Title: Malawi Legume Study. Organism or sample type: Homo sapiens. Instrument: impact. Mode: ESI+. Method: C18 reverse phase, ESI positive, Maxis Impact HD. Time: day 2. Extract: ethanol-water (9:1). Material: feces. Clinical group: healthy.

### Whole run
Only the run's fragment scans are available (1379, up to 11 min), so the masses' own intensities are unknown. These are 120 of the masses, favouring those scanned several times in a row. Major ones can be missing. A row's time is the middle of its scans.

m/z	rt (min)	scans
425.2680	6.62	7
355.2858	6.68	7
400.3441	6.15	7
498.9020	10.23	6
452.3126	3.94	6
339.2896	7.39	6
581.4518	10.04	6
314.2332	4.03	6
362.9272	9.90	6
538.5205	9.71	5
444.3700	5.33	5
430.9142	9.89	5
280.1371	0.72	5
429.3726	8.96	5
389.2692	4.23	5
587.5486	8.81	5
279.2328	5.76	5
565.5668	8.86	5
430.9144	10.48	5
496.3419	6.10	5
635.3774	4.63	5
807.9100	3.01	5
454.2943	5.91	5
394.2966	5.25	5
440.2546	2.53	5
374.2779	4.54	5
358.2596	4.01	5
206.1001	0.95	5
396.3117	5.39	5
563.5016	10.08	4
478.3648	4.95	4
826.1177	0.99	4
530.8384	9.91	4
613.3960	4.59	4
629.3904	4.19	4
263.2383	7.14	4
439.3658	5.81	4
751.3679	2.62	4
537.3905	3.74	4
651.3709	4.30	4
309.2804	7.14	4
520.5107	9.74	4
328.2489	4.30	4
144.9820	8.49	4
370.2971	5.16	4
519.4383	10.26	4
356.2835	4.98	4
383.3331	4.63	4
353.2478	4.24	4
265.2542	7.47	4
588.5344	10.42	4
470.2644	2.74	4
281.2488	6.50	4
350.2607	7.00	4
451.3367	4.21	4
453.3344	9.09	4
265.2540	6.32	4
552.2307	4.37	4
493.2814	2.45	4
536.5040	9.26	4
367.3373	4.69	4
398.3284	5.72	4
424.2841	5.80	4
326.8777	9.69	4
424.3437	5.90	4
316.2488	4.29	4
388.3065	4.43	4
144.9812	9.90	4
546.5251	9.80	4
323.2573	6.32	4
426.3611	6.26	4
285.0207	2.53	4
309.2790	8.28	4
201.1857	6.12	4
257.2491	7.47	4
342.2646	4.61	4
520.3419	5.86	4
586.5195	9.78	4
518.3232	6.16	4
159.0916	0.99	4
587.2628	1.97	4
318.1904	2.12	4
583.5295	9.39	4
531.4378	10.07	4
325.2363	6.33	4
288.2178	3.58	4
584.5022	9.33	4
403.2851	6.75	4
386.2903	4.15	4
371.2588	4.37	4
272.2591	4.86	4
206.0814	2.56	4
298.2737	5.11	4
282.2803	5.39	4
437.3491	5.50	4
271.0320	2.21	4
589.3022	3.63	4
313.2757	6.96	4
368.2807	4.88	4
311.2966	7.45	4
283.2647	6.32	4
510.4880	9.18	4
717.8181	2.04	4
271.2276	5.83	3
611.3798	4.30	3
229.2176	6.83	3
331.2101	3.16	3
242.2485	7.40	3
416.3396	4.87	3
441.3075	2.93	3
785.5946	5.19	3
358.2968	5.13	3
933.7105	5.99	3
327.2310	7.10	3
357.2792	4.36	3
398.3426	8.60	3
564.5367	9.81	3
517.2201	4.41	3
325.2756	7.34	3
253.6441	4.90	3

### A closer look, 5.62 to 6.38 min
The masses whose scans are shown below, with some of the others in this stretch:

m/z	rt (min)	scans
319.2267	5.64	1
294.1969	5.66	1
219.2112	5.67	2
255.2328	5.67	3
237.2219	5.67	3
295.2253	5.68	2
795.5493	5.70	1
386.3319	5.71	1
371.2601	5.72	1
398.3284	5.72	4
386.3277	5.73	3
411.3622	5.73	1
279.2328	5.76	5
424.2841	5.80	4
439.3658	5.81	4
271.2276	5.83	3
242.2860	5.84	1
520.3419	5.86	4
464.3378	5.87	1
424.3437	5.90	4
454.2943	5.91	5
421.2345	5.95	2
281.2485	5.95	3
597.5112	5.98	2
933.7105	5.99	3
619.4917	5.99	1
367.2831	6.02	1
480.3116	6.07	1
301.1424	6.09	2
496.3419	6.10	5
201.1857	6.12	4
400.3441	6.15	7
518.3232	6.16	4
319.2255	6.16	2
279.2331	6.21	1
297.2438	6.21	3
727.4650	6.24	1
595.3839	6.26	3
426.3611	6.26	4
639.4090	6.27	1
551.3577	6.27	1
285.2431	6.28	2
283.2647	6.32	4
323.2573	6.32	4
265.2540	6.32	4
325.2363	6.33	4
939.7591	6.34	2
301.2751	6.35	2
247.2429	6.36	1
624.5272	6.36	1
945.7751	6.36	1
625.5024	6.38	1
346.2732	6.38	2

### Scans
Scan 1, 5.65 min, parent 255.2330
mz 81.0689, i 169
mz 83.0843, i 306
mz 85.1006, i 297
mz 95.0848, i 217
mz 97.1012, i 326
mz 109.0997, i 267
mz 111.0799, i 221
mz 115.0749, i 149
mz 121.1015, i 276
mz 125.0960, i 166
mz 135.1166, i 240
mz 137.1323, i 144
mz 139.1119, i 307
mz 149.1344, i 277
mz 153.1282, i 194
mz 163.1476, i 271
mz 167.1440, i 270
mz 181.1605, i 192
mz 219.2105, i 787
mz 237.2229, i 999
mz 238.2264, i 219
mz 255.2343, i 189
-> Ion formula C16H31O2+; adduct and structure open. Confidence 1.00.
Annotated peaks:
- m/z 255.2343 C16H31O2+ (precursor)
- m/z 237.2229 C16H29O+ (loss of H2O)
- m/z 219.2105 C16H27+ (loss of 2 H2O)
- m/z 167.1440 C11H19O+ (loss of C5H12O)
- m/z 153.1282 C10H17O+
- m/z 139.1119 C9H15O+
- m/z 137.1323 C10H17+
- m/z 135.1166 C10H15+
- m/z 125.0960 C8H13O+
- m/z 121.1015 C9H13+
- m/z 115.0749 C6H11O2+
- m/z 111.0799 C7H11O+
- m/z 109.0997 C8H13+
- m/z 97.1012 C7H13+
- m/z 95.0848 C7H11+
- m/z 85.1006 C6H13+
- m/z 83.0843 C6H11+
- m/z 81.0689 C6H9+

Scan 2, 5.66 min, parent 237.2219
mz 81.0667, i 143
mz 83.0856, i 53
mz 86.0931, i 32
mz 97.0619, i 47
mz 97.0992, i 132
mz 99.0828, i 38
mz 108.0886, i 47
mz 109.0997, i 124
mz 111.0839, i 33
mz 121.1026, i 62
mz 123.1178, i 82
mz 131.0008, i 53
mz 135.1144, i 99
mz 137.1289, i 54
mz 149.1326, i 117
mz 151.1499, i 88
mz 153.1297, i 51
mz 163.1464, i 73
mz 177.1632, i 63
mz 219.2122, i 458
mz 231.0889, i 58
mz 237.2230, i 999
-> Ion formula C16H29O+; adduct and structure open. Confidence 1.00.
Annotated peaks:
- m/z 237.2230 C16H29O+ (precursor)
- m/z 219.2122 C16H27+ (loss of H2O)
- m/z 177.1632 C13H21+ (loss of C3H8O)
- m/z 163.1464 C12H19+ (loss of C4H10O)
- m/z 149.1326 C11H17+ (loss of C5H12O)
- m/z 123.1178 C9H15+
- m/z 109.0997 C8H13+
- m/z 83.0856 C6H11+

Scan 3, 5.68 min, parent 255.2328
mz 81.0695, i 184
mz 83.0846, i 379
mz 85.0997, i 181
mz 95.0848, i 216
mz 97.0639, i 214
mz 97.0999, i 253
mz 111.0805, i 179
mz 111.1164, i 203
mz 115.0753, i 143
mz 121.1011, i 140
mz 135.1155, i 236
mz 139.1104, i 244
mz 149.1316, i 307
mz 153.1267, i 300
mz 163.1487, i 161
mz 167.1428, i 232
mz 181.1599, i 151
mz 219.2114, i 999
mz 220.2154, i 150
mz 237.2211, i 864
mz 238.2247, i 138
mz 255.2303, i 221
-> Ion formula C16H31O2+; adduct and structure open. Confidence 1.00.
Annotated peaks:
- m/z 255.2303 C16H31O2+ (precursor)
- m/z 237.2211 C16H29O+ (loss of H2O)
- m/z 219.2114 C16H27+ (loss of 2 H2O)
- m/z 181.1599 C12H21O+ (loss of C4H10O)
- m/z 167.1428 C11H19O+ (loss of C5H12O)
- m/z 153.1267 C10H17O+
- m/z 139.1104 C9H15O+
- m/z 135.1155 C10H15+
- m/z 121.1011 C9H13+
- m/z 115.0753 C6H11O2+
- m/z 111.1164 C8H15+
- m/z 111.0805 C7H11O+
- m/z 97.0999 C7H13+
- m/z 97.0639 C6H9O+
- m/z 95.0848 C7H11+
- m/z 85.0997 C6H13+
- m/z 83.0846 C6H11+
- m/z 81.0695 C6H9+

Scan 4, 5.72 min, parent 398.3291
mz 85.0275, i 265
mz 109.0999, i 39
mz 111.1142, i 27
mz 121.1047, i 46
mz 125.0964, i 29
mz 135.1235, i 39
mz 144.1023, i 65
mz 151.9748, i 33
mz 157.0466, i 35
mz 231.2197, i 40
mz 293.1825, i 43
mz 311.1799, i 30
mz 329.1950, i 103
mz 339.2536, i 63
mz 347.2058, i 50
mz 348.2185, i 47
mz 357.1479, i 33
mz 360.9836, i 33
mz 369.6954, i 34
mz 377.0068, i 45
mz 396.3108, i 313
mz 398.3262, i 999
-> [M+H]+ of CAR 16:1, C23H43NO4 (rule-based lipid annotation). The chain is known only by its carbons and double bonds.
Annotated peaks:
- m/z 398.3262 C23H44NO4+ (precursor)
- m/z 339.2536 C20H35O4+ (loss of C3H9N)
- m/z 144.1023 C7H14NO2+
- m/z 125.0964 C8H13O+
- m/z 109.0999 C8H13+
- m/z 85.0275 C4H5O2+

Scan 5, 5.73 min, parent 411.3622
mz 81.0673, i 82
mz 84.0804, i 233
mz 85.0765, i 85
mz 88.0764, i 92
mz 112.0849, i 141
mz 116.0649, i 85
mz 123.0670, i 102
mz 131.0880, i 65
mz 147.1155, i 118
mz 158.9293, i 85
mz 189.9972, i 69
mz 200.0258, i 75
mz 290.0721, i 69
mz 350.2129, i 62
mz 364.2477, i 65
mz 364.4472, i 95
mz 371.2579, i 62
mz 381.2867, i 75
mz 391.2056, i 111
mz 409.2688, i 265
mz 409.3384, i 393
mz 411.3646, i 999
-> Low-mass fragments fit 88.0764 C4H10NO+, 85.0765 C4H9N2+, 84.0804 C5H10N+.

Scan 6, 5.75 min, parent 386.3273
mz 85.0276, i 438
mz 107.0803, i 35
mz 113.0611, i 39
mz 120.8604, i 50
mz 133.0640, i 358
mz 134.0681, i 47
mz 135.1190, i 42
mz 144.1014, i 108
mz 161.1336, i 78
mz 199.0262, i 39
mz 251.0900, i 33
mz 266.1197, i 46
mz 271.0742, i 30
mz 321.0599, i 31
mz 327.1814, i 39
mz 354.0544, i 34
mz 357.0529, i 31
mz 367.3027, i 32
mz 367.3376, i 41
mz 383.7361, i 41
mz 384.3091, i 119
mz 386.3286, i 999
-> [M+H]+ of CAR 15:0, C22H43NO4 (rule-based lipid annotation).
Annotated peaks:
- m/z 386.3286 C22H44NO4+ (precursor)
- m/z 161.1336 C12H17+
- m/z 144.1014 C7H14NO2+
- m/z 133.0640 C9H9O+
- m/z 85.0276 C4H5O2+

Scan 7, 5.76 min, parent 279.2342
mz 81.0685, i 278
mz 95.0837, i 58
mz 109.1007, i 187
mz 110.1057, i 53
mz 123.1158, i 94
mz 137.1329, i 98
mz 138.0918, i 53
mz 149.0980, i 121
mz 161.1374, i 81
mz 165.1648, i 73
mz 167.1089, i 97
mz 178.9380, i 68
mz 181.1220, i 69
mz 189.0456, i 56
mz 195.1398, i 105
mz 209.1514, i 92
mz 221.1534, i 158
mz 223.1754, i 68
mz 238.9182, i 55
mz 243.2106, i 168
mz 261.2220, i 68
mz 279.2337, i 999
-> Tentative composition C18H31O2+.

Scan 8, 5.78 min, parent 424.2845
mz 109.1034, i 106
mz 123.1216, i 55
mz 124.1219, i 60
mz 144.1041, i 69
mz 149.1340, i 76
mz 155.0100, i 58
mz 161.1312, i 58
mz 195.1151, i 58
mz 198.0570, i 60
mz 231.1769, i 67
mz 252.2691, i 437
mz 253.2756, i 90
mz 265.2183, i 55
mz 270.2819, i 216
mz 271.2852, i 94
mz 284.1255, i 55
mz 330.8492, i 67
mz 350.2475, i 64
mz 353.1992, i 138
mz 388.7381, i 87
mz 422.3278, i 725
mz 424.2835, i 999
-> Appears at about the same time as scan 6, and together they fit one molecule, C22H43NO4, as [M+H]+ there and [M+K]+ here. Without that clue: Tentative composition C20H43NO6P+. A better scan would help confirm this.

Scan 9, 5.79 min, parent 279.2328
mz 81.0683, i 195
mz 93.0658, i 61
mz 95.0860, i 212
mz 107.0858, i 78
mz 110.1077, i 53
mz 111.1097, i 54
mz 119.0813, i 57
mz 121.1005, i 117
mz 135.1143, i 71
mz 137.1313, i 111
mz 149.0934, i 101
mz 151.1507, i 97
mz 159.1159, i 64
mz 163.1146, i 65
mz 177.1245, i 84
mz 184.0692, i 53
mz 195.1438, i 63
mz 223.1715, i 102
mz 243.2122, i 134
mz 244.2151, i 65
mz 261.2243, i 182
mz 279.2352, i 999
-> Losses from the precursor: 2 H2O to 243.2122. Low-mass fragments fit 107.0858 C8H11+, 95.0860 C7H11+.

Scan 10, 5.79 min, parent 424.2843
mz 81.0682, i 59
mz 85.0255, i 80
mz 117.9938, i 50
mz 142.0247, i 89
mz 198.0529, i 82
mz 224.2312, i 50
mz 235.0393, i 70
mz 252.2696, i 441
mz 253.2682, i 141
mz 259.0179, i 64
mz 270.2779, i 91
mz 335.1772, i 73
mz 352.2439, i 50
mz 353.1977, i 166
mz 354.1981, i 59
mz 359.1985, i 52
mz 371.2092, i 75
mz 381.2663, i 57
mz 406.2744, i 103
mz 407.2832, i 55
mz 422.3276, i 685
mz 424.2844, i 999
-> Comes out with scan 6, and together they fit one molecule, C22H43NO4, as [M+H]+ there and [M+K]+ here. Without that clue: Tentative composition C20H43NO6P+. A better scan would help confirm this.

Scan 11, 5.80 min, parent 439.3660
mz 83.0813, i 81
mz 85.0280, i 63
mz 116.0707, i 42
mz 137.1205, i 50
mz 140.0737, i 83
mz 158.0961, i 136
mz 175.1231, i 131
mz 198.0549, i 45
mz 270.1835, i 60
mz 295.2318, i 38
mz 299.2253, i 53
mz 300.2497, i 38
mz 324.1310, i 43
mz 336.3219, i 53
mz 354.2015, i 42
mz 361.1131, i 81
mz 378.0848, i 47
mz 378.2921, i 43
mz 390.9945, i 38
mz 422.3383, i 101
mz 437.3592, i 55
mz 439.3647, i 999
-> Losses from the precursor: NH3 to 422.3383. Tentative formulas, best first: C24H47N4O3+ 0.60. Top candidate: [M+H]+ of C24H46N4O3. Assuming C24H47N4O3+: assigned product ions: 422.3383 C24H44N3O3+, 175.1231 C11H15N2+, 158.0961 C11H12N+, 116.0707 C5H10NO2+, 85.0280 C4H5O2+.

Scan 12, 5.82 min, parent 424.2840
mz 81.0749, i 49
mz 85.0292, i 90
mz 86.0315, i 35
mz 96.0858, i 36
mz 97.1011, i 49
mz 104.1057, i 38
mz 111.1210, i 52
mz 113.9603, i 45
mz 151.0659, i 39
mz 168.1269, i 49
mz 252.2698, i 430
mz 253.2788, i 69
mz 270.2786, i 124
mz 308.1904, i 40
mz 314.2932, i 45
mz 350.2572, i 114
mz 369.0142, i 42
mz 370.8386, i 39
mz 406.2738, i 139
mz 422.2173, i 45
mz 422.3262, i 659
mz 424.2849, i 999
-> Elutes with scan 6, and the two masses fit one molecule, C22H43NO4, as [M+H]+ there and [M+K]+ here. Without that clue: Tentative composition C20H43NO6P+. A better scan would help confirm this. Confidence 0.81.
Annotated peaks:
- m/z 424.2849 C20H43NO6P+ (precursor)
- m/z 406.2738 C20H41NO5P+ (loss of H2O)
- m/z 270.2786 C17H36NO+
- m/z 252.2698 C17H34N+
- m/z 104.1057 C5H14NO+
- m/z 97.1011 C7H13+
- m/z 85.0292 C4H5O2+

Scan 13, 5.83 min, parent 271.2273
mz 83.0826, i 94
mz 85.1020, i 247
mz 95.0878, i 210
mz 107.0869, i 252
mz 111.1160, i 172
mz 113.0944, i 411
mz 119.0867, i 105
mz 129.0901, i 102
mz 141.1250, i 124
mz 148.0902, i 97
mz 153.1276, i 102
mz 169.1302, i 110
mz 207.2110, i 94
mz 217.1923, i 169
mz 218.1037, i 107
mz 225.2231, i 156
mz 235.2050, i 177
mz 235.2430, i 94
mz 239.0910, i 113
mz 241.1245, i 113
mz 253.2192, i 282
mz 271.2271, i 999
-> Tentative composition C16H31O3+.

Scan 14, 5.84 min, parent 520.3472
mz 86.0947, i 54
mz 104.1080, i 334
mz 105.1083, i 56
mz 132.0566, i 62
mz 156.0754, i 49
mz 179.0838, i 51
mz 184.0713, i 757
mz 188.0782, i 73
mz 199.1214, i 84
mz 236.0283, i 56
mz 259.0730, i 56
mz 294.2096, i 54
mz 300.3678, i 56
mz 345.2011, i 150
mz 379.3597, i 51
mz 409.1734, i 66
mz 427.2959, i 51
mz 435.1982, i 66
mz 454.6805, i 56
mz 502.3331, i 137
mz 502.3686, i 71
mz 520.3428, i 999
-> Losses from the precursor: H2O to 502.3331. Low-mass fragments fit 104.1080 C5H14NO+, 86.0947 C5H12N+.

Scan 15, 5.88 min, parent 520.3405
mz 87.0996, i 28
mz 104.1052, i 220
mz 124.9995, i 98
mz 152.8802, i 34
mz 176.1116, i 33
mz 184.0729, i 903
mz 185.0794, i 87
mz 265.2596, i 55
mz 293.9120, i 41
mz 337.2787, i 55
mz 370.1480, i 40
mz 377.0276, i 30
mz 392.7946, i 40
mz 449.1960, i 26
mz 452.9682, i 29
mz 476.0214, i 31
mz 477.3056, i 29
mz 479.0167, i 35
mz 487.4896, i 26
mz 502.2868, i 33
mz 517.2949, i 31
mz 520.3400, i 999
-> Tentatively the lipid LPC 18:2 (C26H50NO7P, [M+H]+). A better scan would help confirm this. Confidence 0.52.
Annotated peaks:
- m/z 520.3400 C26H51NO7P+ (precursor)
- m/z 185.0794 C9H13O4+
- m/z 184.0729 C5H15NO4P+
- m/z 124.9995 C2H6O4P+

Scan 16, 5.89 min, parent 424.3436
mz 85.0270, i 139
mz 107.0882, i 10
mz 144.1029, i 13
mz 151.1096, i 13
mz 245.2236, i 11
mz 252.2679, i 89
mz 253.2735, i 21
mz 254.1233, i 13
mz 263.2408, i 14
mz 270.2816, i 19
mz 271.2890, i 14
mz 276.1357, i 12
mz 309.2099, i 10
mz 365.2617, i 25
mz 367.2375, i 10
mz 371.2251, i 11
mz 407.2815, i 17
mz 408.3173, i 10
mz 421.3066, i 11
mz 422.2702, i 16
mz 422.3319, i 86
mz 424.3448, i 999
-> Tentative composition C25H46NO4+. Confidence 0.75.
Annotated peaks:
- m/z 424.3448 C25H46NO4+ (precursor)
- m/z 252.2679 C17H34N+
- m/z 245.2236 C18H29+
- m/z 144.1029 C7H14NO2+
- m/z 85.0270 C4H5O2+

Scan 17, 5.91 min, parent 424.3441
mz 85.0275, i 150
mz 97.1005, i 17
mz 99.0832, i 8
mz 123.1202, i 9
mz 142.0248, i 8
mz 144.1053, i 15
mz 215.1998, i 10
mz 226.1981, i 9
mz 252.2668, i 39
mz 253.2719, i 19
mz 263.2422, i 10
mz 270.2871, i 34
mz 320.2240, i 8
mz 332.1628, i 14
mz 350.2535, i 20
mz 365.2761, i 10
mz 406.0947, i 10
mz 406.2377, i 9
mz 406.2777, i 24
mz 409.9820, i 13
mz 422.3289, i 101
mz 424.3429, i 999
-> Tentative composition C25H46NO4+.

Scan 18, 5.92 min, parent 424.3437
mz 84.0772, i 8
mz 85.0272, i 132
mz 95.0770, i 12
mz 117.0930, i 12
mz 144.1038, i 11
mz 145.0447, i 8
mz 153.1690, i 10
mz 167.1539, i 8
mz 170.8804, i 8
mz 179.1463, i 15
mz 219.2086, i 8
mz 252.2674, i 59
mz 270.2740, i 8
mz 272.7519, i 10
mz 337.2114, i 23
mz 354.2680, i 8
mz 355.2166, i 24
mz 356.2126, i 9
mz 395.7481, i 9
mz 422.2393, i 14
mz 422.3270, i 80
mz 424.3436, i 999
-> Tentative composition C25H46NO4+. Confidence 0.62. Likely class: Fatty Acyls.
Annotated peaks:
- m/z 424.3436 C25H46NO4+ (precursor)
- m/z 252.2674 C17H34N+
- m/z 219.2086 C16H27+
- m/z 85.0272 C4H5O2+

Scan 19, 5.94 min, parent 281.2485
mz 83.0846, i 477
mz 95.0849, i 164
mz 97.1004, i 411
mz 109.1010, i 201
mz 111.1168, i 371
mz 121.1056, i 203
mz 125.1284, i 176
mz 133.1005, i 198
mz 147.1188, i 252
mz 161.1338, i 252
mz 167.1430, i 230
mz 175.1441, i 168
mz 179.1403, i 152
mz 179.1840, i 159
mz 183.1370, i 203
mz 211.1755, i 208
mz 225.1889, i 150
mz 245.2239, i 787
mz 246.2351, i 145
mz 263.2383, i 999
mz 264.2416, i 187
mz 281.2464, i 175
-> Ion C18H33O2+, likely [M+H]+ of C18H32O2; structure open. Confidence 0.81. Likely class: Fatty Acyls.
Annotated peaks:
- m/z 281.2464 C18H33O2+ (precursor)
- m/z 263.2383 C18H31O+ (loss of H2O)
- m/z 245.2239 C18H29+ (loss of 2 H2O)
- m/z 183.1370 C11H19O2+ (loss of C7H14)
- m/z 167.1430 C11H19O+
- m/z 133.1005 C10H13+
- m/z 111.1168 C8H15+
- m/z 109.1010 C8H13+
- m/z 97.1004 C7H13+
- m/z 95.0849 C7H11+
- m/z 83.0846 C6H11+

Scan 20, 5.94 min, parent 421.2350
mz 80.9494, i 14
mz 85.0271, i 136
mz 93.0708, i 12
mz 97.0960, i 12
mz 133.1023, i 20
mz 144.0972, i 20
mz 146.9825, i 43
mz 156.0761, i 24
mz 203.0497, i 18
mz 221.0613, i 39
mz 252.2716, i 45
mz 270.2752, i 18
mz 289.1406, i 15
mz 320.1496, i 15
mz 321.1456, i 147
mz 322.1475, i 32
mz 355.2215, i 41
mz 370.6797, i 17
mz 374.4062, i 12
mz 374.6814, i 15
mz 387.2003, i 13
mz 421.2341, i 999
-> [M+Na]+ of C18H39O7P; best candidate, uncertain: Tri(butoxyethyl)phosphate, CCCCOCCOP(=O)(OCCOCCCC)OCCOCCCC. Confidence 0.58.
Annotated peaks:
- m/z 421.2341 C18H39NaO7P+ (precursor)
- m/z 355.2215 C16H36O6P+ (loss of C2H3NaO)
- m/z 321.1456 C12H27NaO6P+
- m/z 133.1023 C10H13+
- m/z 93.0708 C7H9+
Possible structures for C18H39O7P [M+Na]+ (probability):
- Tri(butoxyethyl)phosphate, CCCCOCCOP(=O)(OCCOCCCC)OCCOCCCC, p=0.58
- not listed, p=0.42

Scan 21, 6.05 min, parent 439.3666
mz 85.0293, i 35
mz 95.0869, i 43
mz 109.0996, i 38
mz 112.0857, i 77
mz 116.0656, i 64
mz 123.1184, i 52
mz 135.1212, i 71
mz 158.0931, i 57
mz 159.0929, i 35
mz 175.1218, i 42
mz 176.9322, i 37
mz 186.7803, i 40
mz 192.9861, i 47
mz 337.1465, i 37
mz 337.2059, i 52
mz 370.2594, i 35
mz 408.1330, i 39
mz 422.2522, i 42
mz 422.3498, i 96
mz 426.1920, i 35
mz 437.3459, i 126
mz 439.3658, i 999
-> Tentative composition C24H47N4O3+. A better scan would help confirm this.

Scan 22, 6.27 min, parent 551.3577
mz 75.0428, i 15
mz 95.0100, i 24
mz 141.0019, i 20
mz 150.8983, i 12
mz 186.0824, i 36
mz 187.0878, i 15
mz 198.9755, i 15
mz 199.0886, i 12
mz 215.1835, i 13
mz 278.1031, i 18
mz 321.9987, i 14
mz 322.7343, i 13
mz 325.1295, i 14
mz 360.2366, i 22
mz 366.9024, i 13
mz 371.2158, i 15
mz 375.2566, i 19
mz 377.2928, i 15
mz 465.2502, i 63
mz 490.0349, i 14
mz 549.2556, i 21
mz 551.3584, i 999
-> Low-mass fragments fit 75.0428 C3H7O2+.

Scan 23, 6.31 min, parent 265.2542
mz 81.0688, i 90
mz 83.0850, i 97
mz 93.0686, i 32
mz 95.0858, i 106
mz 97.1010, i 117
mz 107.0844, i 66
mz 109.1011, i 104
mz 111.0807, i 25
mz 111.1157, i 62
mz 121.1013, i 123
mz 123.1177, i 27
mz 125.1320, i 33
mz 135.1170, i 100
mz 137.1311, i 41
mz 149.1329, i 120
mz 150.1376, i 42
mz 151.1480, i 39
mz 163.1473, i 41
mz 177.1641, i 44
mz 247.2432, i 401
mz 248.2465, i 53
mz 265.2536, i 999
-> Ion formula C18H33O+; adduct and structure open. Confidence 1.00. Likely class: Fatty Acyls.
Annotated peaks:
- m/z 265.2536 C18H33O+ (precursor)
- m/z 247.2432 C18H31+ (loss of H2O)
- m/z 177.1641 C13H21+ (loss of C5H12O)
- m/z 163.1473 C12H19+
- m/z 151.1480 C11H19+
- m/z 149.1329 C11H17+
- m/z 137.1311 C10H17+
- m/z 135.1170 C10H15+
- m/z 125.1320 C9H17+
- m/z 123.1177 C9H15+
- m/z 121.1013 C9H13+
- m/z 111.1157 C8H15+
- m/z 111.0807 C7H11O+
- m/z 109.1011 C8H13+
- m/z 107.0844 C8H11+
- m/z 97.1010 C7H13+
- m/z 95.0858 C7H11+
- m/z 93.0686 C7H9+
- m/z 83.0850 C6H11+
- m/z 81.0688 C6H9+

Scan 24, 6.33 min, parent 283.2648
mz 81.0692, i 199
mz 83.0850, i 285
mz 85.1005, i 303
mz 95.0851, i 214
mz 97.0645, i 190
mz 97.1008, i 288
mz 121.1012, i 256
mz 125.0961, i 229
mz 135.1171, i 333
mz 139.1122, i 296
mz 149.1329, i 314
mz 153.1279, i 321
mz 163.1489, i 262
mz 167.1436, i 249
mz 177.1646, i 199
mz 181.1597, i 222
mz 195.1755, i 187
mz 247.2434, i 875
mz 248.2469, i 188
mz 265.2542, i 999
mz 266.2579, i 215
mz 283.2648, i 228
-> Ion formula C18H35O2+; adduct and structure open. Confidence 1.00.
Annotated peaks:
- m/z 283.2648 C18H35O2+ (precursor)
- m/z 265.2542 C18H33O+ (loss of H2O)
- m/z 247.2434 C18H31+ (loss of 2 H2O)
- m/z 195.1755 C13H23O+ (loss of C5H12O)
- m/z 181.1597 C12H21O+
- m/z 167.1436 C11H19O+
- m/z 153.1279 C10H17O+
- m/z 149.1329 C11H17+
- m/z 139.1122 C9H15O+
- m/z 135.1171 C10H15+
- m/z 125.0961 C8H13O+
- m/z 121.1012 C9H13+
- m/z 97.1008 C7H13+
- m/z 97.0645 C6H9O+
- m/z 95.0851 C7H11+
- m/z 85.1005 C6H13+
- m/z 83.0850 C6H11+
- m/z 81.0692 C6H9+

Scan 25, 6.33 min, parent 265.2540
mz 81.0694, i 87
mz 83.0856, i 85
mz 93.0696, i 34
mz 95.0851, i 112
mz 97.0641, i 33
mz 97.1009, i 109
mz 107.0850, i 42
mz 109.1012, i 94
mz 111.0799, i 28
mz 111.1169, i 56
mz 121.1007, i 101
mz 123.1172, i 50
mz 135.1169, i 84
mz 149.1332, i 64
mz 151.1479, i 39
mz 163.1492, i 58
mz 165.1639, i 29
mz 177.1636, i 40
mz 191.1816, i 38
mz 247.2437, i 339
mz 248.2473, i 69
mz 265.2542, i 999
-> Ion formula C18H33O+; adduct and structure open. Confidence 1.00.
Annotated peaks:
- m/z 265.2542 C18H33O+ (precursor)
- m/z 247.2437 C18H31+ (loss of H2O)
- m/z 177.1636 C13H21+ (loss of C5H12O)
- m/z 165.1639 C12H21+
- m/z 163.1492 C12H19+
- m/z 151.1479 C11H19+
- m/z 149.1332 C11H17+
- m/z 135.1169 C10H15+
- m/z 123.1172 C9H15+
- m/z 121.1007 C9H13+
- m/z 111.1169 C8H15+
- m/z 111.0799 C7H11O+
- m/z 109.1012 C8H13+
- m/z 107.0850 C8H11+
- m/z 97.1009 C7H13+
- m/z 97.0641 C6H9O+
- m/z 95.0851 C7H11+
- m/z 93.0696 C7H9+
- m/z 83.0856 C6H11+
- m/z 81.0694 C6H9+

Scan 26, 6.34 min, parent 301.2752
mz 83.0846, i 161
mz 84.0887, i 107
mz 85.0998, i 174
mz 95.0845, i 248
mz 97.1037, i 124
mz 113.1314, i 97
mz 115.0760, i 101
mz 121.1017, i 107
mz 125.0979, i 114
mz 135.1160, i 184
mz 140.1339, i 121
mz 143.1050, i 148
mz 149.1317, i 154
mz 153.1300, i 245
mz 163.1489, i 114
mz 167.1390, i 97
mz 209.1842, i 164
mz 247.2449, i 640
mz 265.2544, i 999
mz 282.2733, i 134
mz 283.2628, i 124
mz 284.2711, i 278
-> Ion formula C18H37O3+; adduct and structure open. Confidence 0.99.
Annotated peaks:
- m/z 283.2628 C18H35O2+ (loss of H2O)
- m/z 265.2544 C18H33O+ (loss of 2 H2O)
- m/z 163.1489 C12H19+
- m/z 149.1317 C11H17+
- m/z 143.1050 C8H15O2+
- m/z 135.1160 C10H15+
- m/z 121.1017 C9H13+
- m/z 115.0760 C6H11O2+
- m/z 113.1314 C8H17+
- m/z 95.0845 C7H11+
- m/z 85.0998 C6H13+
- m/z 83.0846 C6H11+

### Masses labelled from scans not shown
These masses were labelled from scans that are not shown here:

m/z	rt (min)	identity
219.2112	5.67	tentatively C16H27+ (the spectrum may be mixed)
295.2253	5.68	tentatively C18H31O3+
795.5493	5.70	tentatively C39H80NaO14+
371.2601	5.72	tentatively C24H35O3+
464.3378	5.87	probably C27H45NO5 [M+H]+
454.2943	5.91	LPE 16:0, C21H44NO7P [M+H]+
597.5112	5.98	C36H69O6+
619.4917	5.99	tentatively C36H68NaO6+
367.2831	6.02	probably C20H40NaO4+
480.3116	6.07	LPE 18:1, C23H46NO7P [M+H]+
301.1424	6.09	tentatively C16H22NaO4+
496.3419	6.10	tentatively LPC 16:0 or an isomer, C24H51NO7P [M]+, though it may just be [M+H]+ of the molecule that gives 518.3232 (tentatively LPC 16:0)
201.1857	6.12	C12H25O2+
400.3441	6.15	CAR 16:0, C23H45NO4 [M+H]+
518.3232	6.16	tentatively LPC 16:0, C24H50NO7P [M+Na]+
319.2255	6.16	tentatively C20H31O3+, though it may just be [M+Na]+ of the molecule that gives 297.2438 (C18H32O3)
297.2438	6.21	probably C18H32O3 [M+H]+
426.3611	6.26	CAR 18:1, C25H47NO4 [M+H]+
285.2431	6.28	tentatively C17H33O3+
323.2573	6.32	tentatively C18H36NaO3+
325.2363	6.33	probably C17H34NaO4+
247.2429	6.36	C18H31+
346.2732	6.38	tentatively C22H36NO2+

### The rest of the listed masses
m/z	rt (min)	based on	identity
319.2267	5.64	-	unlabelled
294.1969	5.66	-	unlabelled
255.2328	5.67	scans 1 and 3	C16H31O2+
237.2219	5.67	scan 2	C16H29O+
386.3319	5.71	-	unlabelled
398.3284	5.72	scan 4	CAR 16:1, C23H43NO4 [M+H]+
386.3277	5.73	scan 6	CAR 15:0, C22H43NO4 [M+H]+
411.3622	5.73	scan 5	unlabelled
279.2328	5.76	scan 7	tentatively C18H31O2+
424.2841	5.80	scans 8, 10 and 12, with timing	tentatively C20H43NO6P+, though it may just be [M+K]+ of the molecule that gives 386.3277 (CAR 15:0)
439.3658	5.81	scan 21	tentatively C24H47N4O3+
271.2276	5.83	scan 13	tentatively C16H31O3+
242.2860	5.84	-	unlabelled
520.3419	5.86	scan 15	tentatively LPC 18:2, C26H50NO7P [M+H]+
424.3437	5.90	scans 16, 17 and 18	tentatively C25H46NO4+
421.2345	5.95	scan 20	tentatively Tri(butoxyethyl)phosphate, C18H39O7P [M+Na]+, usually a lab contaminant
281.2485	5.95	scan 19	probably C18H32O2 [M+H]+
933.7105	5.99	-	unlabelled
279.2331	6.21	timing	probably [M+H-H2O]+ of the molecule that gives 297.2438 (C18H32O3)
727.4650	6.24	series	probably an ethoxylated polymer, in a series 44.026 Da apart in neutral mass
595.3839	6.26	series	probably an ethoxylated polymer, in a series 44.026 Da apart in neutral mass
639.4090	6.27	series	probably an ethoxylated polymer, in a series 44.026 Da apart in neutral mass
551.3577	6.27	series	probably an ethoxylated polymer, in a series 44.026 Da apart in neutral mass
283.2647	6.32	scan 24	C18H35O2+
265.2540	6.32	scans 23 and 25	C18H33O+
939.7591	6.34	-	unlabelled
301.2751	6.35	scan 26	C18H37O3+
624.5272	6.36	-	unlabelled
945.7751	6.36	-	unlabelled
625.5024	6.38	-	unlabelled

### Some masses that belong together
- At 6.21 min, 2 masses probably come from one molecule, C18H32O3: 297.2438 [M+H]+ and 279.2331 [M+H-H2O]+.